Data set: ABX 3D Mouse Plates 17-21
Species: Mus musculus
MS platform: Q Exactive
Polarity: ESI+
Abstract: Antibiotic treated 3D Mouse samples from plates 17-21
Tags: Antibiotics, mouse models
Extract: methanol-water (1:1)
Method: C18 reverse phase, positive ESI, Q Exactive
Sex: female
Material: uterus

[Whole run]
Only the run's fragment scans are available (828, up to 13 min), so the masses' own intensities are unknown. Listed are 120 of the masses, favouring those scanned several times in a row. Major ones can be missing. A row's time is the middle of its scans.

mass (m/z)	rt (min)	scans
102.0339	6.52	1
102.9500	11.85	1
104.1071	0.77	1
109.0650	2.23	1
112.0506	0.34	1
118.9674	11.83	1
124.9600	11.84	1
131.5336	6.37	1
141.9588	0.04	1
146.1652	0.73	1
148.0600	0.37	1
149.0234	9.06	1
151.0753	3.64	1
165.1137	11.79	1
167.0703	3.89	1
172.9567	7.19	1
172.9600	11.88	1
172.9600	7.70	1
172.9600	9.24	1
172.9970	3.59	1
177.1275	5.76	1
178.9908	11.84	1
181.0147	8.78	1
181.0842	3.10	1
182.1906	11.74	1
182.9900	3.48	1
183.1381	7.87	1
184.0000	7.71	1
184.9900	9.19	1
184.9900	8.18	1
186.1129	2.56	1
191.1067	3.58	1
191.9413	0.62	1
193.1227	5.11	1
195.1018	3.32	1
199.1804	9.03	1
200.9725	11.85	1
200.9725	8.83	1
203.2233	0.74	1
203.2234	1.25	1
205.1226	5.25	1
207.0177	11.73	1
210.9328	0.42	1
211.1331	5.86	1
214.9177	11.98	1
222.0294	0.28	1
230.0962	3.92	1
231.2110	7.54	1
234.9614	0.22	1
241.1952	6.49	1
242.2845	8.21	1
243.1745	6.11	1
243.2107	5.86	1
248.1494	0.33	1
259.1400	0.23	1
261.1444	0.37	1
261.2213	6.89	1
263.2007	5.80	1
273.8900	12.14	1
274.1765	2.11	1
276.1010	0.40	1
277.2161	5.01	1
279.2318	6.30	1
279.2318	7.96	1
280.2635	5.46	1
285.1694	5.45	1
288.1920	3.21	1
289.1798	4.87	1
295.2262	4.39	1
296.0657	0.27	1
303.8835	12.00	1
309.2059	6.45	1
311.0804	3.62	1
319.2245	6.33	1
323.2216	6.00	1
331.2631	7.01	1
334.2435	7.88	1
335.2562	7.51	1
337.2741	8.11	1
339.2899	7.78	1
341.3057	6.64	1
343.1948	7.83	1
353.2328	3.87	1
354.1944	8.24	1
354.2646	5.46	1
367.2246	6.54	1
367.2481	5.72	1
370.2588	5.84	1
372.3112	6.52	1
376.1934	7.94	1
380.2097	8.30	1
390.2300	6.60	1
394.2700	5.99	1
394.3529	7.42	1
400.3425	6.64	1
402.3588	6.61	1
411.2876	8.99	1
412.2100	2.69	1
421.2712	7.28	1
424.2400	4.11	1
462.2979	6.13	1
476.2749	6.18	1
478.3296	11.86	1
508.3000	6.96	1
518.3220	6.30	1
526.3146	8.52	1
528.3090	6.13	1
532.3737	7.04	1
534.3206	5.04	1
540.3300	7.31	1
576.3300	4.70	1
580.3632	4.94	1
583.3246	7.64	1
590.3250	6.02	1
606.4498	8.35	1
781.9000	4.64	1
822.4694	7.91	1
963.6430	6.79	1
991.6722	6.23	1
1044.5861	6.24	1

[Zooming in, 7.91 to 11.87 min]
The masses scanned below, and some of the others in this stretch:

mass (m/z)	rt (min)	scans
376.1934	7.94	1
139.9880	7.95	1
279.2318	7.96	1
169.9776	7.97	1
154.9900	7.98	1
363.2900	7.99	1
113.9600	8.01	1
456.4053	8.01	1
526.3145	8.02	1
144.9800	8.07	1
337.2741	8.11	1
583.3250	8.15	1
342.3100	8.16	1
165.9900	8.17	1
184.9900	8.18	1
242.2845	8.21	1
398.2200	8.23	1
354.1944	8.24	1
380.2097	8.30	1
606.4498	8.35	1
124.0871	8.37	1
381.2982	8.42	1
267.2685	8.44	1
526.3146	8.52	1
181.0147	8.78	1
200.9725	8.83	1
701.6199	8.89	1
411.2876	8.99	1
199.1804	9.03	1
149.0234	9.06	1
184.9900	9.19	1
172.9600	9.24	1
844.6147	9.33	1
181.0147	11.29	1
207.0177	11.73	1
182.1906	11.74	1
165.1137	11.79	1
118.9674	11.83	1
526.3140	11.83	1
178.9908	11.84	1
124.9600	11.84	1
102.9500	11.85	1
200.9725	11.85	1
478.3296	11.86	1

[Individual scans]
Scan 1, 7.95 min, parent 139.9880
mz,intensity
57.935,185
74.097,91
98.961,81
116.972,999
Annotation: Reads as inorganic or metal-containing ion. This scan alone may not settle the call.

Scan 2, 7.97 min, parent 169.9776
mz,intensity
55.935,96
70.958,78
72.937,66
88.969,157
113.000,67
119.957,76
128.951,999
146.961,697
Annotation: Reads as inorganic or metal-containing ion.

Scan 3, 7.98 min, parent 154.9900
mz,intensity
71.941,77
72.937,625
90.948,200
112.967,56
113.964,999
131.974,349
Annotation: Reads as inorganic or metal-containing ion.

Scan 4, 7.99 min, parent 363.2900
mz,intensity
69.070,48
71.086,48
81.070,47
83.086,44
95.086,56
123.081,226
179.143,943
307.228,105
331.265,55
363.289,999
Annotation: Composition C23H39O3+; not identified further. This scan alone may not settle the call.
Peak assignments: m/z 363.289 C23H39O3+ (precursor) | m/z 307.228 C19H31O3+ (C4H8 lost) | m/z 179.143 C12H19O+ (C11H20O2 lost) | m/z 123.081 C8H11O+ | m/z 95.086 C7H11+ | m/z 83.086 C6H11+ | m/z 81.070 C6H9+ | m/z 71.086 C5H11+ | m/z 69.070 C5H9+

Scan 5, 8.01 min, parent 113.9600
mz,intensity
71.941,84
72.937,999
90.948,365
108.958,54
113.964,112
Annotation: Reads as inorganic or metal-containing ion.

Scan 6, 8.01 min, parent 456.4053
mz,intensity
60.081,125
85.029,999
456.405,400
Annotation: Composition C27H54NO4+; not identified further.
Peak assignments: m/z 456.405 C27H54NO4+ (precursor) | m/z 85.029 C4H5O2+ | m/z 60.081 C3H10N+

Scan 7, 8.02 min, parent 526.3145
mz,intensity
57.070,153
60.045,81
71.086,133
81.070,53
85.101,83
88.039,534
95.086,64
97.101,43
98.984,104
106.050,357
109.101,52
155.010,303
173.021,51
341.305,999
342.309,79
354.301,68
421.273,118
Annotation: Tentatively the lipid LPS 18:0 (C24H48NO9P, [M+H]+).
Peak assignments: m/z 421.273 C21H42O6P+ (C3H7NO3 lost) | m/z 354.301 C21H40NO3+ (C3H9O6P lost) | m/z 341.305 C21H41O3+ (C3H8NO6P lost) | m/z 173.021 C3H10O6P+ | m/z 155.010 C3H8O5P+ | m/z 109.101 C8H13+ | m/z 106.050 C3H8NO3+ | m/z 98.984 H4O4P+ | m/z 97.101 C7H13+ | m/z 95.086 C7H11+ | m/z 88.039 C3H6NO2+ | m/z 85.101 C6H13+ | m/z 81.070 C6H9+ | m/z 71.086 C5H11+ | m/z 60.045 C2H6NO+ | m/z 57.070 C4H9+

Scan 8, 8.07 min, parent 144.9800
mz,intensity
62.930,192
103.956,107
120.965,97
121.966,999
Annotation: Reads as inorganic or metal-containing ion.

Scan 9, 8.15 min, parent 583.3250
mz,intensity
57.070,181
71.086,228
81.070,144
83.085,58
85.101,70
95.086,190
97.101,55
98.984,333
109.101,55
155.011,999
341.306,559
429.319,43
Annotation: Likely the lipid LPI 18:0 (C27H53O12P, [M+H-H2O]+).
Peak assignments: m/z 341.306 C21H41O3+ | m/z 155.011 C3H8O5P+ | m/z 109.101 C8H13+ | m/z 98.984 H4O4P+ | m/z 97.101 C7H13+ | m/z 95.086 C7H11+ | m/z 85.101 C6H13+ | m/z 83.085 C6H11+ | m/z 81.070 C6H9+ | m/z 71.086 C5H11+ | m/z 57.070 C4H9+

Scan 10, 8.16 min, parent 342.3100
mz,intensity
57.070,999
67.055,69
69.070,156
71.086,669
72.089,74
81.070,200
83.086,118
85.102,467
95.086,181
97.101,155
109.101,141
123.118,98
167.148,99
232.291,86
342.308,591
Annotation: Fragments with one fitting formula: 123.118 C9H15+, 109.101 C8H13+, 97.101 C7H13+, 95.086 C7H11+, 85.102 C6H13+, 83.086 C6H11+, 81.070 C6H9+, 71.086 C5H11+, 69.070 C5H9+, 67.055 C5H7+, 57.070 C4H9+. No confident formula. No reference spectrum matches.

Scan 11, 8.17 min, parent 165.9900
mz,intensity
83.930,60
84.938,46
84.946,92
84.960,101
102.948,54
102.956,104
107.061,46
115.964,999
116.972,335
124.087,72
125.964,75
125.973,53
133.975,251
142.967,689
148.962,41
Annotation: Reads as inorganic or metal-containing ion.

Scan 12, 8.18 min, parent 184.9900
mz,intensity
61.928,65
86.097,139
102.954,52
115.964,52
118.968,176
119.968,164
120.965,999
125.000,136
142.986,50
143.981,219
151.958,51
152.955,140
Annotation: Reads as inorganic or metal-containing ion.

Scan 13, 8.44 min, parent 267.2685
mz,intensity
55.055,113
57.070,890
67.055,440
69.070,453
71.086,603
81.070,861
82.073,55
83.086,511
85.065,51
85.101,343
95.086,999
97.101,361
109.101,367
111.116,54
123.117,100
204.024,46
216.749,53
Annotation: Composition C18H35O+; not identified further.
Peak assignments: m/z 123.117 C9H15+ (C9H20O lost) | m/z 111.116 C8H15+ (C10H20O lost) | m/z 109.101 C8H13+ (C10H22O lost) | m/z 97.101 C7H13+ (C11H22O lost) | m/z 95.086 C7H11+ (C11H24O lost) | m/z 85.101 C6H13+ (C12H22O lost) | m/z 85.065 C5H9O+ (C13H26 lost) | m/z 83.086 C6H11+ (C12H24O lost) | m/z 81.070 C6H9+ (C12H26O lost) | m/z 71.086 C5H11+ (C13H24O lost) | m/z 69.070 C5H9+ (C13H26O lost) | m/z 67.055 C5H7+ | m/z 57.070 C4H9+ | m/z 55.055 C4H7+

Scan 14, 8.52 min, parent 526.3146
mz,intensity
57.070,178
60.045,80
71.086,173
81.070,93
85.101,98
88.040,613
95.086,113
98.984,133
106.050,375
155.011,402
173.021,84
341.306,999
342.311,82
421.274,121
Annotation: Tentatively the lipid LPS 18:0 (C24H48NO9P, [M+H]+).
Peak assignments: m/z 341.306 C21H41O3+ (C3H8NO6P lost) | m/z 173.021 C3H10O6P+ | m/z 155.011 C3H8O5P+ | m/z 106.050 C3H8NO3+ | m/z 98.984 H4O4P+ | m/z 95.086 C7H11+ | m/z 88.040 C3H6NO2+ | m/z 85.101 C6H13+ | m/z 81.070 C6H9+ | m/z 71.086 C5H11+ | m/z 60.045 C2H6NO+ | m/z 57.070 C4H9+

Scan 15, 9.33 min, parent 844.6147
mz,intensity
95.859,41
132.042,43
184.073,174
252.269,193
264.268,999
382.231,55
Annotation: Likely the lipid Hex2Cer 34:1;O2 (C46H87NO13, [M+H-H2O]+).
Peak assignments: m/z 264.268 C18H34N+ | m/z 252.269 C17H34N+

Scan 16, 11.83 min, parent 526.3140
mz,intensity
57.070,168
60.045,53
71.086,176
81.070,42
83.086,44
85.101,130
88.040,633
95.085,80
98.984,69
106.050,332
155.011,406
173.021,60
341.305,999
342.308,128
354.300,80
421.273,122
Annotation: Tentatively the lipid LPS 18:0 (C24H48NO9P, [M+H]+).
Peak assignments: m/z 421.273 C21H42O6P+ (C3H7NO3 lost) | m/z 354.300 C21H40NO3+ (C3H9O6P lost) | m/z 341.305 C21H41O3+ (C3H8NO6P lost) | m/z 173.021 C3H10O6P+ | m/z 155.011 C3H8O5P+ | m/z 106.050 C3H8NO3+ | m/z 98.984 H4O4P+ | m/z 95.085 C7H11+ | m/z 88.040 C3H6NO2+ | m/z 85.101 C6H13+ | m/z 83.086 C6H11+ | m/z 81.070 C6H9+ | m/z 71.086 C5H11+ | m/z 60.045 C2H6NO+ | m/z 57.070 C4H9+

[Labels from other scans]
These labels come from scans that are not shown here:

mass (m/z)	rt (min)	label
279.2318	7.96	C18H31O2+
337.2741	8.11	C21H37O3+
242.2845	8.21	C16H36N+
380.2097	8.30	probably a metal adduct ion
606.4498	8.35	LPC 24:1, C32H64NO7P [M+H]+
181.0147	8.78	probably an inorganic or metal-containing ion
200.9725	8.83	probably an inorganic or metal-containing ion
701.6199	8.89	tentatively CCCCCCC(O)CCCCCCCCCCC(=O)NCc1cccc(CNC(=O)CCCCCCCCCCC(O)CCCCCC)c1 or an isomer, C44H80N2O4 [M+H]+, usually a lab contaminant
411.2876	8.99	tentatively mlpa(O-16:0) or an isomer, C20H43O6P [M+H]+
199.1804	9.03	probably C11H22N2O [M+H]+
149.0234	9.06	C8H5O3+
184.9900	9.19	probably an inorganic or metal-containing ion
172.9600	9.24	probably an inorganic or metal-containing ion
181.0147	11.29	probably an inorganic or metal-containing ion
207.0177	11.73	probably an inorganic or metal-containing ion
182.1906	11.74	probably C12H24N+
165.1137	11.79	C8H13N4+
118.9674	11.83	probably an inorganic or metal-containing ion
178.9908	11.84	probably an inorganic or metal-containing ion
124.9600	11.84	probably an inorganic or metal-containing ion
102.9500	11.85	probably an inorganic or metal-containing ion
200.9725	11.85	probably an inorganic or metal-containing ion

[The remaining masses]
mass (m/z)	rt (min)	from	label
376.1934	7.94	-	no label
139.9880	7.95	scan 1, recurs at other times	probably an inorganic or metal-containing ion (perhaps background, or a peak's tail)
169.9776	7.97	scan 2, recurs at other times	probably an inorganic or metal-containing ion (perhaps background, or a peak's tail)
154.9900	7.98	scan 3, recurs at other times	probably an inorganic or metal-containing ion (perhaps background, or a peak's tail)
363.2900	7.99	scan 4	probably C23H39O3+
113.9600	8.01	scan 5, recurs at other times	probably an inorganic or metal-containing ion (perhaps background, or a peak's tail)
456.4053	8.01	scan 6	C27H54NO4+
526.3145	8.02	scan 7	tentatively LPS 18:0, C24H48NO9P [M+H]+
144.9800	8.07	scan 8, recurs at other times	probably an inorganic or metal-containing ion (perhaps background, or a peak's tail)
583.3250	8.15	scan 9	likely LPI 18:0, C27H53O12P [M+H-H2O]+
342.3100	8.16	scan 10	no label
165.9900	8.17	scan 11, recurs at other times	probably an inorganic or metal-containing ion (perhaps background, or a peak's tail)
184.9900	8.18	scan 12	probably an inorganic or metal-containing ion
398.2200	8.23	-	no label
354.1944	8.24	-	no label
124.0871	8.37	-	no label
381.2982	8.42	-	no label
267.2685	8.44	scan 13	C18H35O+
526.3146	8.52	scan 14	tentatively LPS 18:0, C24H48NO9P [M+H]+
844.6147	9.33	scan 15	likely Hex2Cer 34:1;O2, C46H87NO13 [M+H-H2O]+
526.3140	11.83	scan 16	tentatively LPS 18:0, C24H48NO9P [M+H]+
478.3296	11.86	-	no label